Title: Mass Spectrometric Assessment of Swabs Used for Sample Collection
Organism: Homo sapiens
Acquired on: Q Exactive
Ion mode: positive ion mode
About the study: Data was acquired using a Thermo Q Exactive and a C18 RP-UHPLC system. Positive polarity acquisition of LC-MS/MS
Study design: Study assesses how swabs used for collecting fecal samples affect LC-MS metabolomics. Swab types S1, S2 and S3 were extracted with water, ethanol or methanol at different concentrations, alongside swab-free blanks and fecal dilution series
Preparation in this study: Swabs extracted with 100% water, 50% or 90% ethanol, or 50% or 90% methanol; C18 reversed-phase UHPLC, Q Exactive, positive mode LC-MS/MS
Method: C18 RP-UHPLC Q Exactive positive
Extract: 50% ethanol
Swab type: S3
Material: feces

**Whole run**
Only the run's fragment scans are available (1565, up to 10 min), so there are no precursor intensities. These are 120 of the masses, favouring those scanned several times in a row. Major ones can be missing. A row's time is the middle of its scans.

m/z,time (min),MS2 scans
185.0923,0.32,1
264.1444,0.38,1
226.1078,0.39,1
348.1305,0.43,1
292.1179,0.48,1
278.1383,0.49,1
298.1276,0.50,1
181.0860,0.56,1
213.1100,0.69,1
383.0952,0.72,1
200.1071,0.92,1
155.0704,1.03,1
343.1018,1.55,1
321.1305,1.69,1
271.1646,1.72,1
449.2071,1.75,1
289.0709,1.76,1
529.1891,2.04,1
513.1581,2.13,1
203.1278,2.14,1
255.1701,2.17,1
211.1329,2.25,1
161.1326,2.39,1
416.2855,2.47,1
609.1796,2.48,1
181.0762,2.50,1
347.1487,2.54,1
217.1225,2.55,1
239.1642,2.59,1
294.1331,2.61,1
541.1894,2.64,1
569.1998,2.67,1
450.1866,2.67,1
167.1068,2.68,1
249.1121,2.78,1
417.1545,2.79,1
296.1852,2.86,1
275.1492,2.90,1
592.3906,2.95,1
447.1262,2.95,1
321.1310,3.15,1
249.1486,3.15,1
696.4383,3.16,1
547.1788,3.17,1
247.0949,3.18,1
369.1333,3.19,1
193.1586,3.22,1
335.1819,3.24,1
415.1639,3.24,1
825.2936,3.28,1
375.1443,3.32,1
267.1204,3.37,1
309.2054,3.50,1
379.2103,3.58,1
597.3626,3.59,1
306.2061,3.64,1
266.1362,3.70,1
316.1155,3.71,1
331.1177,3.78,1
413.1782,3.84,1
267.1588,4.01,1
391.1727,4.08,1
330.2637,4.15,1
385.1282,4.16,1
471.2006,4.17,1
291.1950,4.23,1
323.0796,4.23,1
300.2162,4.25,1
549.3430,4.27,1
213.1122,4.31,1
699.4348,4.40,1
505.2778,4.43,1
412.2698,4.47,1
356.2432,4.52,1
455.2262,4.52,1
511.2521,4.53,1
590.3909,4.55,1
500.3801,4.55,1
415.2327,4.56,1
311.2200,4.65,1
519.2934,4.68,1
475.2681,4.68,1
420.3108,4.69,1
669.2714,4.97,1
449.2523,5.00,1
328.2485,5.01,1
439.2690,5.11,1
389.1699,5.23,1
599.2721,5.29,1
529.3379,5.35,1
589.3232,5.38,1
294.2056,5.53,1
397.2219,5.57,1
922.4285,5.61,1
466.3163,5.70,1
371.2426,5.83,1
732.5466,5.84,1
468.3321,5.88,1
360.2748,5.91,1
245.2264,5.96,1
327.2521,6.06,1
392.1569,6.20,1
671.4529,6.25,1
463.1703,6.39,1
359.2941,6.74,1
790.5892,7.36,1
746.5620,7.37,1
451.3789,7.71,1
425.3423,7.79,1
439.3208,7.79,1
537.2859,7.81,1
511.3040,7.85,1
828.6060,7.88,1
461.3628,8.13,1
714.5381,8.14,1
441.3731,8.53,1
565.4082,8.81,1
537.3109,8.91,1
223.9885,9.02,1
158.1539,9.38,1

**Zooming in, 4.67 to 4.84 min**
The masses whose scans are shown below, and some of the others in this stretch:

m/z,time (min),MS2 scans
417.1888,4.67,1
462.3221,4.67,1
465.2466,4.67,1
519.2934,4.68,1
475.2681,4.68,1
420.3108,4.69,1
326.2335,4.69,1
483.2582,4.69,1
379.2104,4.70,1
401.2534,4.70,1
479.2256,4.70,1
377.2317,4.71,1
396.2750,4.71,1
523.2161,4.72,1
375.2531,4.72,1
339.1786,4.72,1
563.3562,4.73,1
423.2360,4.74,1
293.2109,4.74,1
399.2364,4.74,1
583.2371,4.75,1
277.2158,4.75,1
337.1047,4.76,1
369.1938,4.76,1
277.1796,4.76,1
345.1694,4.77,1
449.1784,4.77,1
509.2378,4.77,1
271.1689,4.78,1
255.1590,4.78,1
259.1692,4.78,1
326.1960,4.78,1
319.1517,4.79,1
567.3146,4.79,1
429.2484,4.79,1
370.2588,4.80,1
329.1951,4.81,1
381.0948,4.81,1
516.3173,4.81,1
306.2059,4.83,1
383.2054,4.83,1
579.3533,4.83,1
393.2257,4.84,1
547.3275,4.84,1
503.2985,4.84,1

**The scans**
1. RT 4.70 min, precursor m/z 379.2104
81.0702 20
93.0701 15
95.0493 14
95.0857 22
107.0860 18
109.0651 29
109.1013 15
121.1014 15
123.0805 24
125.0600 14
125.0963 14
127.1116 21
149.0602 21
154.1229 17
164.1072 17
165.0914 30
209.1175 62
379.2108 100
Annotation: Tentative composition C21H31O6+. (p = 0.68).
Peak formulas, by exact mass:
  81.0702 C6H9+
  93.0701 C7H9+
  95.0493 C6H7O+
  95.0857 C7H11+
  107.0860 C8H11+
  109.0651 C7H9O+
  109.1013 C8H13+
  121.1014 C9H13+
  123.0805 C8H11O+
  125.0600 C7H9O2+
  125.0963 C8H13O+
  127.1116 C8H15O+
  149.0602 C9H9O2+
  165.0914 C10H13O2+
  209.1175 C12H17O3+
  379.2108 precursor

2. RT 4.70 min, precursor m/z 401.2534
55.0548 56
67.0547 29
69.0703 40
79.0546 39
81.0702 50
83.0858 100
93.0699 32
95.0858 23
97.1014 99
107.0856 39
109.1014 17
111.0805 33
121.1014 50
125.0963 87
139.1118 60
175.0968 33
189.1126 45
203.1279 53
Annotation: C21H37O7+; most likely C21H36O7 as [M+H]+. No structure assigned. A better scan would help confirm this. (p = 0.72).
Peak formulas, by exact mass:
  55.0548 C4H7+
  67.0547 C5H7+
  69.0703 C5H9+
  79.0546 C6H7+
  81.0702 C6H9+
  83.0858 C6H11+
  93.0699 C7H9+
  95.0858 C7H11+
  97.1014 C7H13+
  107.0856 C8H11+
  109.1014 C8H13+
  111.0805 C7H11O+
  121.1014 C9H13+
  125.0963 C8H13O+
  139.1118 C9H15O+
  175.0968 C8H15O4+
  189.1126 C9H17O4+
  203.1279 C10H19O4+

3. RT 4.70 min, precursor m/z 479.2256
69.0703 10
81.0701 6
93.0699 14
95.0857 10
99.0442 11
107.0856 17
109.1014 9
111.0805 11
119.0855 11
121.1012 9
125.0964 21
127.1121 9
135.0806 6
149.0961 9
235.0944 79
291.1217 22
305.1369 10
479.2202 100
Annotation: Fragments with one fitting formula: 135.0806 C9H11O+, 127.1121 C8H15O+, 125.0964 C8H13O+, 121.1012 C9H13+, 119.0855 C9H11+, 111.0805 C7H11O+, 109.1014 C8H13+, 107.0856 C8H11+, 99.0442 C5H7O2+, 95.0857 C7H11+, 93.0699 C7H9+, 81.0701 C6H9+, 69.0703 C5H9+. Candidate ion formulas, none certain: C23H36NaO9+, score 0.24. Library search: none.

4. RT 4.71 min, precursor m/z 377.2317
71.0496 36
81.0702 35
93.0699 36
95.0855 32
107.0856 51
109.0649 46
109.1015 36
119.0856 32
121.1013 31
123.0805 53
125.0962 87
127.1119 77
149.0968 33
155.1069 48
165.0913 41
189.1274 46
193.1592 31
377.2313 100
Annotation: Tentative composition C22H33O5+. (p = 0.84).
Peak formulas, by exact mass:
  71.0496 C4H7O+
  81.0702 C6H9+
  93.0699 C7H9+
  95.0855 C7H11+
  107.0856 C8H11+
  109.0649 C7H9O+
  109.1015 C8H13+
  119.0856 C9H11+
  121.1013 C9H13+
  123.0805 C8H11O+
  125.0962 C8H13O+
  127.1119 C8H15O+
  149.0968 C10H13O+
  155.1069 C9H15O2+
  165.0913 C10H13O2+
  189.1274 C13H17O+
  193.1592 C13H21O+
  377.2313 precursor

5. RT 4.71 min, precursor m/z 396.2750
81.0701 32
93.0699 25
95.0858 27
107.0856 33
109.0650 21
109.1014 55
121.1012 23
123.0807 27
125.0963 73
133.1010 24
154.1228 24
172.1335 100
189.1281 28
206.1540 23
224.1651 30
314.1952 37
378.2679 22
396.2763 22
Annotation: C22H38NO5+; most likely C22H37NO5 as [M+H]+. No structure assigned. (p = 0.82).
Peak formulas, by exact mass:
  81.0701 C6H9+
  93.0699 C7H9+
  95.0858 C7H11+
  107.0856 C8H11+
  109.0650 C7H9O+
  109.1014 C8H13+
  121.1012 C9H13+
  123.0807 C8H11O+
  125.0963 C8H13O+
  133.1010 C10H13+
  154.1228 C9H16NO+
  172.1335 C9H18NO2+
  189.1281 C13H17O+
  206.1540 C13H20NO+
  224.1651 C13H22NO2+
  314.1952 C16H28NO5+ (loss of C6H10)
  396.2763 precursor

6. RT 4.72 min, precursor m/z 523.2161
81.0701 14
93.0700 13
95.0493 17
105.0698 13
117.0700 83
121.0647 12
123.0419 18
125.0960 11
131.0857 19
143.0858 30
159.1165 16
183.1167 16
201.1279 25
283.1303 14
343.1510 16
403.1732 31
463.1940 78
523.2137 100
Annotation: C24H36NaO11+; most likely C24H36O11 as [M+Na]+. No structure assigned. (p = 0.97).
Peak formulas, by exact mass:
  81.0701 C6H9+
  93.0700 C7H9+
  95.0493 C6H7O+
  105.0698 C8H9+
  117.0700 C9H9+
  121.0647 C8H9O+
  123.0419 C5H8NaO2+
  125.0960 C8H13O+
  131.0857 C10H11+
  143.0858 C11H11+
  159.1165 C12H15+
  183.1167 C14H15+
  201.1279 C14H17O+
  283.1303 C16H20NaO3+
  343.1510 C18H24NaO5+
  403.1732 C20H28NaO7+
  463.1940 C22H32NaO9+ (loss of C2H4O2)
  523.2137 precursor

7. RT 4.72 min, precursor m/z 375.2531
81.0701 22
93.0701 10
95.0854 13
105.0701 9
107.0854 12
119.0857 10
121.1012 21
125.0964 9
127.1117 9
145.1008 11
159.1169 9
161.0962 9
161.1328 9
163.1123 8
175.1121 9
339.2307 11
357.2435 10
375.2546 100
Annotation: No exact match. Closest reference: Prorenoate, CC12CCC(=O)C=C1C1CC1C1C2CCC2(C)C1CCC2(O)CCC(=O)O ([M+H]+ 373.2373), shifted by +2.0157 (+H2). Formula C23H34O4, [M+H]+. The link is tentative.
Peak formulas, by exact mass:
  81.0701 C6H9+
  93.0701 C7H9+
  95.0854 C7H11+
  105.0701 C8H9+
  107.0854 C8H11+
  119.0857 C9H11+
  121.1012 C9H13+
  125.0964 C8H13O+
  145.1008 C11H13+
  159.1169 C12H15+
  161.0962 C11H13O+
  161.1328 C12H17+
  163.1123 C11H15O+
  175.1121 C12H15O+
  339.2307 C23H31O2+ (loss of 2 H2O)
  375.2546 precursor

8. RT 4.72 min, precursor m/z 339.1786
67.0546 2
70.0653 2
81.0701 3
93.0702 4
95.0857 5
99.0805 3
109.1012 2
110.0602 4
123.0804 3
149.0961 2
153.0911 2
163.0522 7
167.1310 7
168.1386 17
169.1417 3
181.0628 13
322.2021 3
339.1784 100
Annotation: Fragments with one fitting formula: 168.1386 C10H18NO+, 110.0602 C6H8NO+, 109.1012 C8H13+, 99.0805 C6H11O+, 95.0857 C7H11+, 93.0702 C7H9+, 81.0701 C6H9+, 70.0653 C4H8N+, 67.0546 C5H7+. Candidate ion formulas, none certain: C12H28N4O5P+, score 0.08. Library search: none.

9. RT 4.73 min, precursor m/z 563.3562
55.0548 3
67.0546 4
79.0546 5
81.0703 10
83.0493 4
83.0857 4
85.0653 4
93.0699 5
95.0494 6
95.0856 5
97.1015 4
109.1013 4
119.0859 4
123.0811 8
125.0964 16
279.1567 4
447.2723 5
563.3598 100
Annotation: Tentative composition C32H51O8+. A better scan would help confirm this. (p = 0.60).
Peak formulas, by exact mass:
  55.0548 C4H7+
  67.0546 C5H7+
  79.0546 C6H7+
  81.0703 C6H9+
  83.0493 C5H7O+
  83.0857 C6H11+
  85.0653 C5H9O+
  93.0699 C7H9+
  95.0494 C6H7O+
  95.0856 C7H11+
  97.1015 C7H13+
  109.1013 C8H13+
  119.0859 C9H11+
  123.0811 C8H11O+
  125.0964 C8H13O+
  563.3598 precursor

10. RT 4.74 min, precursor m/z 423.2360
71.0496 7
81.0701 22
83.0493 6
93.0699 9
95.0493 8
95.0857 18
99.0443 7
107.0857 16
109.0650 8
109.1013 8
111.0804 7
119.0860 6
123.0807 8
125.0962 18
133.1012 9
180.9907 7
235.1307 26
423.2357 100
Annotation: Comes out with scan 2, and together they fit one molecule, C21H36O7, as [M+H]+ there and [M+Na]+ here. The ion is then C21H36NaO7+.
Peak formulas, by exact mass:
  71.0496 C4H7O+
  81.0701 C6H9+
  83.0493 C5H7O+
  93.0699 C7H9+
  95.0493 C6H7O+
  95.0857 C7H11+
  99.0443 C5H7O2+
  107.0857 C8H11+
  109.0650 C7H9O+
  109.1013 C8H13+
  111.0804 C7H11O+
  119.0860 C9H11+
  123.0807 C8H11O+
  125.0962 C8H13O+
  133.1012 C10H13+
  235.1307 C12H20NaO3+
  423.2357 precursor

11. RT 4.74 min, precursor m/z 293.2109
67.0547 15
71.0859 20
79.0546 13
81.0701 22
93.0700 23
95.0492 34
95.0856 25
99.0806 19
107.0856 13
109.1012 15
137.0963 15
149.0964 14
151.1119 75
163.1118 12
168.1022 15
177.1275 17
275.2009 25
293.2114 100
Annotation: Ion formula C18H29O3+; adduct and structure open. (p = 1.00).
Peak formulas, by exact mass:
  67.0547 C5H7+
  71.0859 C5H11+
  79.0546 C6H7+
  81.0701 C6H9+
  93.0700 C7H9+
  95.0492 C6H7O+
  95.0856 C7H11+
  99.0806 C6H11O+
  107.0856 C8H11+
  109.1012 C8H13+
  137.0963 C9H13O+
  149.0964 C10H13O+
  151.1119 C10H15O+
  163.1118 C11H15O+
  177.1275 C12H17O+
  275.2009 C18H27O2+ (loss of H2O)
  293.2114 precursor

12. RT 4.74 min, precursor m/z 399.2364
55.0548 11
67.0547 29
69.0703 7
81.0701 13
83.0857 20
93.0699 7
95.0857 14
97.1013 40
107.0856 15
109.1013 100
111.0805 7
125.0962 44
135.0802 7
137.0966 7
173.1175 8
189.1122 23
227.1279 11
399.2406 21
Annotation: C21H35O7+; most likely C21H34O7 as [M+H]+. No structure assigned. (p = 0.72).
Peak formulas, by exact mass:
  55.0548 C4H7+
  67.0547 C5H7+
  69.0703 C5H9+
  81.0701 C6H9+
  83.0857 C6H11+
  93.0699 C7H9+
  95.0857 C7H11+
  97.1013 C7H13+
  107.0856 C8H11+
  109.1013 C8H13+
  111.0805 C7H11O+
  125.0962 C8H13O+
  135.0802 C9H11O+
  137.0966 C9H13O+
  173.1175 C9H17O3+
  189.1122 C9H17O4+
  227.1279 C12H19O4+
  399.2406 precursor

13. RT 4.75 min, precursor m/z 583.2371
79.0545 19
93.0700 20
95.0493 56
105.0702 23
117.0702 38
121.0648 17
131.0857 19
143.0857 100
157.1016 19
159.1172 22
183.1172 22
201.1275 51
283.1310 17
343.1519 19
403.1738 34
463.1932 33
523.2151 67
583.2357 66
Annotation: Tentative composition C26H40NaO13+. (p = 0.74).
Peak formulas, by exact mass:
  79.0545 C6H7+
  93.0700 C7H9+
  95.0493 C6H7O+
  105.0702 C8H9+
  117.0702 C9H9+
  121.0648 C8H9O+
  131.0857 C10H11+
  143.0857 C11H11+
  157.1016 C12H13+
  159.1172 C12H15+
  183.1172 C14H15+
  201.1275 C14H17O+
  283.1310 C16H20NaO3+
  343.1519 C18H24NaO5+
  403.1738 C20H28NaO7+
  463.1932 C22H32NaO9+
  523.2151 C24H36NaO11+ (loss of C2H4O2)
  583.2357 precursor

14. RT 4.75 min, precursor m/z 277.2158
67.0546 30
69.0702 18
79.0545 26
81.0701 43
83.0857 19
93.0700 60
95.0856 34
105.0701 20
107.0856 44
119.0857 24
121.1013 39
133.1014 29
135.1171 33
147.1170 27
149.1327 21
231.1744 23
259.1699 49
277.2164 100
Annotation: Ion formula C18H29O2+; adduct and structure open. (p = 1.00).
Peak formulas, by exact mass:
  67.0546 C5H7+
  69.0702 C5H9+
  79.0545 C6H7+
  81.0701 C6H9+
  83.0857 C6H11+
  93.0700 C7H9+
  95.0856 C7H11+
  105.0701 C8H9+
  107.0856 C8H11+
  119.0857 C9H11+
  121.1013 C9H13+
  133.1014 C10H13+
  135.1171 C10H15+
  147.1170 C11H15+
  149.1327 C11H17+
  231.1744 C16H23O+ (loss of C2H6O)
  277.2164 precursor

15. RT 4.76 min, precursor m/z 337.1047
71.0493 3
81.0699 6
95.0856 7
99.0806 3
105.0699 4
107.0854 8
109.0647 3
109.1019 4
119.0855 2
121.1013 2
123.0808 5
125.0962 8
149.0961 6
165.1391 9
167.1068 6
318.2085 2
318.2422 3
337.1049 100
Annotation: Tentative composition C18H18NaO5+. A better scan would help confirm this. (p = 0.84).
Peak formulas, by exact mass:
  71.0493 C4H7O+
  81.0699 C6H9+
  95.0856 C7H11+
  99.0806 C6H11O+
  105.0699 C8H9+
  107.0854 C8H11+
  109.0647 C7H9O+
  109.1019 C8H13+
  119.0855 C9H11+
  121.1013 C9H13+
  123.0808 C8H11O+
  125.0962 C8H13O+
  149.0961 C10H13O+
  167.1068 C10H15O2+
  337.1049 precursor

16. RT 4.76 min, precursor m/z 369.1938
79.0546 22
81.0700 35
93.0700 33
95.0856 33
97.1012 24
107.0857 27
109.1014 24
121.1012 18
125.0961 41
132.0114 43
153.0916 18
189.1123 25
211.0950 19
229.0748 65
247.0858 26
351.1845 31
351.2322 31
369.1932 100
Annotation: Losses from the precursor: H2O to 351.1845. Fragments with one fitting formula: 153.0916 C9H13O2+, 121.1012 C9H13+, 109.1014 C8H13+, 107.0857 C8H11+, 97.1012 C7H13+, 95.0856 C7H11+, 93.0700 C7H9+, 81.0700 C6H9+, 79.0546 C6H7+. Candidate ion formulas, none certain: C17H29N4O3S+, score 0.26. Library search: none.

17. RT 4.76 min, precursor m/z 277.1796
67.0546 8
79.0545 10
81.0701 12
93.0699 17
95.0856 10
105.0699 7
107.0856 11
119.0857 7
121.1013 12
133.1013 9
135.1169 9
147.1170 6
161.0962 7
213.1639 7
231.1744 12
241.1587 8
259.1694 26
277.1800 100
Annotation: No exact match. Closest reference: FA 18:2;O3 ([M+H-2H2O]+ 293.2111), shifted by -16.0313 (-CH4). That gives C17H25O3+. The link is tentative.
Peak formulas, by exact mass:
  67.0546 C5H7+
  79.0545 C6H7+
  81.0701 C6H9+
  93.0699 C7H9+
  95.0856 C7H11+
  105.0699 C8H9+
  107.0856 C8H11+
  119.0857 C9H11+
  121.1013 C9H13+
  133.1013 C10H13+
  135.1169 C10H15+
  147.1170 C11H15+
  213.1639 C16H21+ (loss of CH2O2 + H2O)
  231.1744 C16H23O+ (loss of CH2O2)
  241.1587 C17H21O+ (loss of 2 H2O)
  259.1694 C17H23O2+ (loss of H2O)
  277.1800 precursor

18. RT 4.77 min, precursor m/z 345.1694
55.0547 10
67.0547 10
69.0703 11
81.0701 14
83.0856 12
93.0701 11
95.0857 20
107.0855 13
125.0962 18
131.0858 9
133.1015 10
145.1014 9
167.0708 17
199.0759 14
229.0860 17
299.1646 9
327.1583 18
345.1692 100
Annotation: Ion formula C20H25O5+; adduct and structure open. (p = 1.00).
Peak formulas, by exact mass:
  55.0547 C4H7+
  67.0547 C5H7+
  69.0703 C5H9+
  81.0701 C6H9+
  83.0856 C6H11+
  93.0701 C7H9+
  95.0857 C7H11+
  107.0855 C8H11+
  125.0962 C8H13O+
  131.0858 C10H11+
  133.1015 C10H13+
  145.1014 C11H13+
  167.0708 C9H11O3+
  199.0759 C13H11O2+
  229.0860 C14H13O3+
  299.1646 C19H23O3+ (loss of CH2O2)
  327.1583 C20H23O4+ (loss of H2O)
  345.1692 precursor

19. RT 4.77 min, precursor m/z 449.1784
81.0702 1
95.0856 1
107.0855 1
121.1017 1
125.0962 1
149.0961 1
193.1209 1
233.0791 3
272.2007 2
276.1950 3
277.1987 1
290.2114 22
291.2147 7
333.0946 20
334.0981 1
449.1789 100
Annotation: Tentative composition C21H30NaO9+. A better scan would help confirm this.

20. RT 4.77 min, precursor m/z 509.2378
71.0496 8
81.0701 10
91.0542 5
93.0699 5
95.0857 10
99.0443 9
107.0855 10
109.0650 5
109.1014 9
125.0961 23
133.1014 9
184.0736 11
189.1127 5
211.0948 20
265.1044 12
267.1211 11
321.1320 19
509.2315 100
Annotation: Fragments with one fitting formula: 133.1014 C10H13+, 125.0961 C8H13O+, 109.1014 C8H13+, 109.0650 C7H9O+, 107.0855 C8H11+, 99.0443 C5H7O2+, 95.0857 C7H11+, 93.0699 C7H9+, 91.0542 C7H7+, 81.0701 C6H9+, 71.0496 C4H7O+. Possible markers: 91.0542 (benzyl or tropylium). No confident formula. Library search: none.

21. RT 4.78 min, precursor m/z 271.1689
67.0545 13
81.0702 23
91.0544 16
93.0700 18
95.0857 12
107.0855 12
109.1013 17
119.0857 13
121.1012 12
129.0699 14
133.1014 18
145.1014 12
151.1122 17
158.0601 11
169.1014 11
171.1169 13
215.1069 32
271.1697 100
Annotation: Ion formula C18H23O2+; adduct and structure open. (p = 0.99).
Peak formulas, by exact mass:
  67.0545 C5H7+
  81.0702 C6H9+
  91.0544 C7H7+
  93.0700 C7H9+
  95.0857 C7H11+
  107.0855 C8H11+
  109.1013 C8H13+
  119.0857 C9H11+
  121.1012 C9H13+
  129.0699 C10H9+
  133.1014 C10H13+
  145.1014 C11H13+
  151.1122 C10H15O+
  169.1014 C13H13+
  171.1169 C13H15+
  215.1069 C14H15O2+ (loss of C4H8)
  271.1697 precursor

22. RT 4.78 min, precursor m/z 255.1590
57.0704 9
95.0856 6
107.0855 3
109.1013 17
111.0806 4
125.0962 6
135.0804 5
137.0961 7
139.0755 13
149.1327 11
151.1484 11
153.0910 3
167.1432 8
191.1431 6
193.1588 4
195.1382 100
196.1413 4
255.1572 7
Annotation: Ion formula C14H23O4+; adduct and structure open. (p = 0.99).
Peak formulas, by exact mass:
  57.0704 C4H9+
  95.0856 C7H11+
  109.1013 C8H13+
  125.0962 C8H13O+
  135.0804 C9H11O+
  137.0961 C9H13O+
  139.0755 C8H11O2+
  149.1327 C11H17+
  151.1484 C11H19+
  167.1432 C11H19O+ (loss of C3H4O3)
  191.1431 C13H19O+ (loss of CH2O2 + H2O)
  195.1382 C12H19O2+ (loss of C2H4O2)
  255.1572 precursor

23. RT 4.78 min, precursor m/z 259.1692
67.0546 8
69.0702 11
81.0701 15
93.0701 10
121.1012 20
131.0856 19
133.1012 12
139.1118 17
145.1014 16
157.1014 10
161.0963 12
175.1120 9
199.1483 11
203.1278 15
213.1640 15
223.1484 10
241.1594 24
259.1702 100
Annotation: Ion formula C17H23O2+; adduct and structure open. (p = 1.00).
Peak formulas, by exact mass:
  67.0546 C5H7+
  69.0702 C5H9+
  81.0701 C6H9+
  93.0701 C7H9+
  121.1012 C9H13+
  131.0856 C10H11+
  133.1012 C10H13+
  139.1118 C9H15O+
  145.1014 C11H13+
  157.1014 C12H13+
  161.0963 C11H13O+ (loss of C6H10O)
  175.1120 C12H15O+ (loss of C5H8O)
  199.1483 C15H19+ (loss of C2H4O2)
  213.1640 C16H21+ (loss of CH2O2)
  223.1484 C17H19+ (loss of 2 H2O)
  241.1594 C17H21O+ (loss of H2O)
  259.1702 precursor

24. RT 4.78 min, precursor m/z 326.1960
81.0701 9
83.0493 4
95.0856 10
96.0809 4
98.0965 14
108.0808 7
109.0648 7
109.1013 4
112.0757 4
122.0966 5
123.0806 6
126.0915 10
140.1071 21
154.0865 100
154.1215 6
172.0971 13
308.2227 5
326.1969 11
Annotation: Tentative composition C17H28NO5+. (p = 0.78).
Peak formulas, by exact mass:
  81.0701 C6H9+
  83.0493 C5H7O+
  95.0856 C7H11+
  96.0809 C6H10N+
  98.0965 C6H12N+
  108.0808 C7H10N+
  109.0648 C7H9O+
  109.1013 C8H13+
  112.0757 C6H10NO+
  122.0966 C8H12N+
  123.0806 C8H11O+
  126.0915 C7H12NO+
  140.1071 C8H14NO+
  154.0865 C8H12NO2+
  172.0971 C8H14NO3+
  326.1969 precursor

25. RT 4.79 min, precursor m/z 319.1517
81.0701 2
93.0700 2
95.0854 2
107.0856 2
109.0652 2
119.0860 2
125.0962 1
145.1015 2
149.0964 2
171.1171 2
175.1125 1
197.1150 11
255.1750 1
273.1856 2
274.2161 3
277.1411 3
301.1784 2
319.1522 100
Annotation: C16H24NaO5+; most likely C16H24O5 as [M+Na]+. No structure assigned. (p = 0.75).
Peak formulas, by exact mass:
  81.0701 C6H9+
  93.0700 C7H9+
  95.0854 C7H11+
  107.0856 C8H11+
  109.0652 C7H9O+
  119.0860 C9H11+
  125.0962 C8H13O+
  145.1015 C11H13+
  149.0964 C10H13O+
  171.1171 C13H15+
  175.1125 C12H15O+
  197.1150 C9H18NaO3+
  277.1411 C14H22NaO4+ (loss of C2H2O)
  319.1522 precursor

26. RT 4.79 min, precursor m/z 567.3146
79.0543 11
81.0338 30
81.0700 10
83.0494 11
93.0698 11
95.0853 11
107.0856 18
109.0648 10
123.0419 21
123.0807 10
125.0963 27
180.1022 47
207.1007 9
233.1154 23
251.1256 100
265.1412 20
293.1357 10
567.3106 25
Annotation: Fragments with one fitting formula: 125.0963 C8H13O+, 123.0807 C8H11O+, 109.0648 C7H9O+, 107.0856 C8H11+, 95.0853 C7H11+, 93.0698 C7H9+, 83.0494 C5H7O+, 81.0700 C6H9+, 81.0338 C5H5O+, 79.0543 C6H7+. No confident formula. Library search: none.

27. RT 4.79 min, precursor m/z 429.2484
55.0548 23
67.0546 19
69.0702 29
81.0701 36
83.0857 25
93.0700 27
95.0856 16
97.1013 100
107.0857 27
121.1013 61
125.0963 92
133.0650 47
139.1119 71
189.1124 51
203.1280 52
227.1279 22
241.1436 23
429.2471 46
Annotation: Ion formula C22H37O8+; adduct and structure open. (p = 0.98).
Peak formulas, by exact mass:
  55.0548 C4H7+
  67.0546 C5H7+
  69.0702 C5H9+
  81.0701 C6H9+
  83.0857 C6H11+
  93.0700 C7H9+
  95.0856 C7H11+
  97.1013 C7H13+
  107.0857 C8H11+
  121.1013 C9H13+
  125.0963 C8H13O+
  133.0650 C9H9O+
  139.1119 C9H15O+
  189.1124 C9H17O4+
  203.1280 C10H19O4+
  227.1279 C12H19O4+
  241.1436 C13H21O4+
  429.2471 precursor

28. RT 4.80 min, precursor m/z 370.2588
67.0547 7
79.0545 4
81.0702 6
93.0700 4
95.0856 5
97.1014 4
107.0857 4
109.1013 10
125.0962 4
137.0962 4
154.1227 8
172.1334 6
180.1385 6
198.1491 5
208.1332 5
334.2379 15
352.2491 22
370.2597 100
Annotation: Ion formula C20H36NO5+; adduct and structure open. (p = 0.99).
Peak formulas, by exact mass:
  67.0547 C5H7+
  79.0545 C6H7+
  81.0702 C6H9+
  93.0700 C7H9+
  95.0856 C7H11+
  97.1014 C7H13+
  107.0857 C8H11+
  109.1013 C8H13+
  125.0962 C8H13O+
  137.0962 C9H13O+
  154.1227 C9H16NO+
  172.1334 C9H18NO2+
  180.1385 C11H18NO+
  198.1491 C11H20NO2+
  208.1332 C12H18NO2+
  334.2379 C20H32NO3+ (loss of 2 H2O)
  352.2491 C20H34NO4+ (loss of H2O)
  370.2597 precursor

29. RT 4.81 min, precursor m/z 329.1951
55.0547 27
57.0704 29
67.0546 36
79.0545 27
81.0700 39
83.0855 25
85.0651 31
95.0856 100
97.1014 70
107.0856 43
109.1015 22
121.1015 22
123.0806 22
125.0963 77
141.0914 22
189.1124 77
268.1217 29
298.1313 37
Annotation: C17H29O6+; most likely C17H28O6 as [M+H]+. No structure assigned. (p = 0.77).
Peak formulas, by exact mass:
  55.0547 C4H7+
  57.0704 C4H9+
  67.0546 C5H7+
  79.0545 C6H7+
  81.0700 C6H9+
  83.0855 C6H11+
  85.0651 C5H9O+
  95.0856 C7H11+
  97.1014 C7H13+
  107.0856 C8H11+
  109.1015 C8H13+
  121.1015 C9H13+
  123.0806 C8H11O+
  125.0963 C8H13O+
  141.0914 C8H13O2+
  189.1124 C9H17O4+

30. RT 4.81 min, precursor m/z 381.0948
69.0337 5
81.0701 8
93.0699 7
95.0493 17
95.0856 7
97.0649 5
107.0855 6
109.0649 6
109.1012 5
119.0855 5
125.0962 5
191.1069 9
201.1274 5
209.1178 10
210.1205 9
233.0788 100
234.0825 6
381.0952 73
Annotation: Fragments with one fitting formula: 125.0962 C8H13O+, 109.1012 C8H13+, 109.0649 C7H9O+, 107.0855 C8H11+, 95.0856 C7H11+, 95.0493 C6H7O+, 93.0699 C7H9+, 81.0701 C6H9+. Candidate ion formulas, none certain: C19H18NaO7+, score 0.35. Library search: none.

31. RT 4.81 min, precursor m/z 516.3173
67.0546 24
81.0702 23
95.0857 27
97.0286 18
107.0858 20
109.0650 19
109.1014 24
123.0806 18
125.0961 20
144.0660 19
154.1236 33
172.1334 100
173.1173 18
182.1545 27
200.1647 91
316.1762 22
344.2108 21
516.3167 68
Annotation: Candidate ion formulas, none certain: C26H46NO9+, score 0.77. Under C26H46NO9+: assigned product ions: 316.1762 C15H26NO6+, 200.1647 C11H22NO2+, 182.1545 C11H20NO+, 173.1173 C9H17O3+, 172.1334 C9H18NO2+, 154.1236 C9H16NO+, 144.0660 C6H10NO3+, 125.0961 C8H13O+, 123.0806 C8H11O+, 109.1014 C8H13+, 109.0650 C7H9O+, 107.0858 C8H11+, 97.0286 C5H5O2+, 95.0857 C7H11+, 81.0702 C6H9+, 67.0546 C5H7+. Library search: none.

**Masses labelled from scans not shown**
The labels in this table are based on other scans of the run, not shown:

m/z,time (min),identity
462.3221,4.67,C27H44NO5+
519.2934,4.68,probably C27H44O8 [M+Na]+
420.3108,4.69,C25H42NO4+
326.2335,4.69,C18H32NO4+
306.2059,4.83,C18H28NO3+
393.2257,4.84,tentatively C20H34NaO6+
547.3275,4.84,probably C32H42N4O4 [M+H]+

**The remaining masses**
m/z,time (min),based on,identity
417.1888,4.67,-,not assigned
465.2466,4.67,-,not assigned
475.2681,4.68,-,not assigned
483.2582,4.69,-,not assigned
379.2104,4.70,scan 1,tentatively C21H31O6+
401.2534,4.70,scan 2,probably C21H36O7 [M+H]+
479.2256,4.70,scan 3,not assigned
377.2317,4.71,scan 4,tentatively C22H33O5+
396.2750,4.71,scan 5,probably C22H37NO5 [M+H]+
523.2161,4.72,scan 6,probably C24H36O11 [M+Na]+
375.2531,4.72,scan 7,probably C23H34O4 [M+H]+
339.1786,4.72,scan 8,not assigned
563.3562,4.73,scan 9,tentatively C32H51O8+
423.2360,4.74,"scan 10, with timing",probably [M+Na]+ of the molecule that gives 401.2534 (C21H36O7)
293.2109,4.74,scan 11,C18H29O3+
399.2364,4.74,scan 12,probably C21H34O7 [M+H]+
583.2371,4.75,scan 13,tentatively C26H40NaO13+
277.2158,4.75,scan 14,C18H29O2+
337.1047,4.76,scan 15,tentatively C18H18NaO5+
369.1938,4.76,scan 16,not assigned
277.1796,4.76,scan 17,C17H25O3+
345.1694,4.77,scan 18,C20H25O5+
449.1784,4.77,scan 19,tentatively C21H30NaO9+
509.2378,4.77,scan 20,not assigned
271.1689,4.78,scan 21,C18H23O2+
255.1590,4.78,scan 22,C14H23O4+
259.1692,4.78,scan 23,C17H23O2+
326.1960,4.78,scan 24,tentatively C17H28NO5+
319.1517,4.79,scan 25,probably C16H24O5 [M+Na]+
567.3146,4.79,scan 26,not assigned
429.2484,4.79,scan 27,C22H37O8+
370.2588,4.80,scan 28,C20H36NO5+
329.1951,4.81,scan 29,probably C17H28O6 [M+H]+
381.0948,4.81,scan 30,not assigned
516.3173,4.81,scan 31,not assigned
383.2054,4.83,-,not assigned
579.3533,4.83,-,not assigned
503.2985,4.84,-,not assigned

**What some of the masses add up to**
- At 4.70 min, 2 masses probably come from one molecule, C21H36O7: 401.2534 [M+H]+ and 423.2360 [M+Na]+.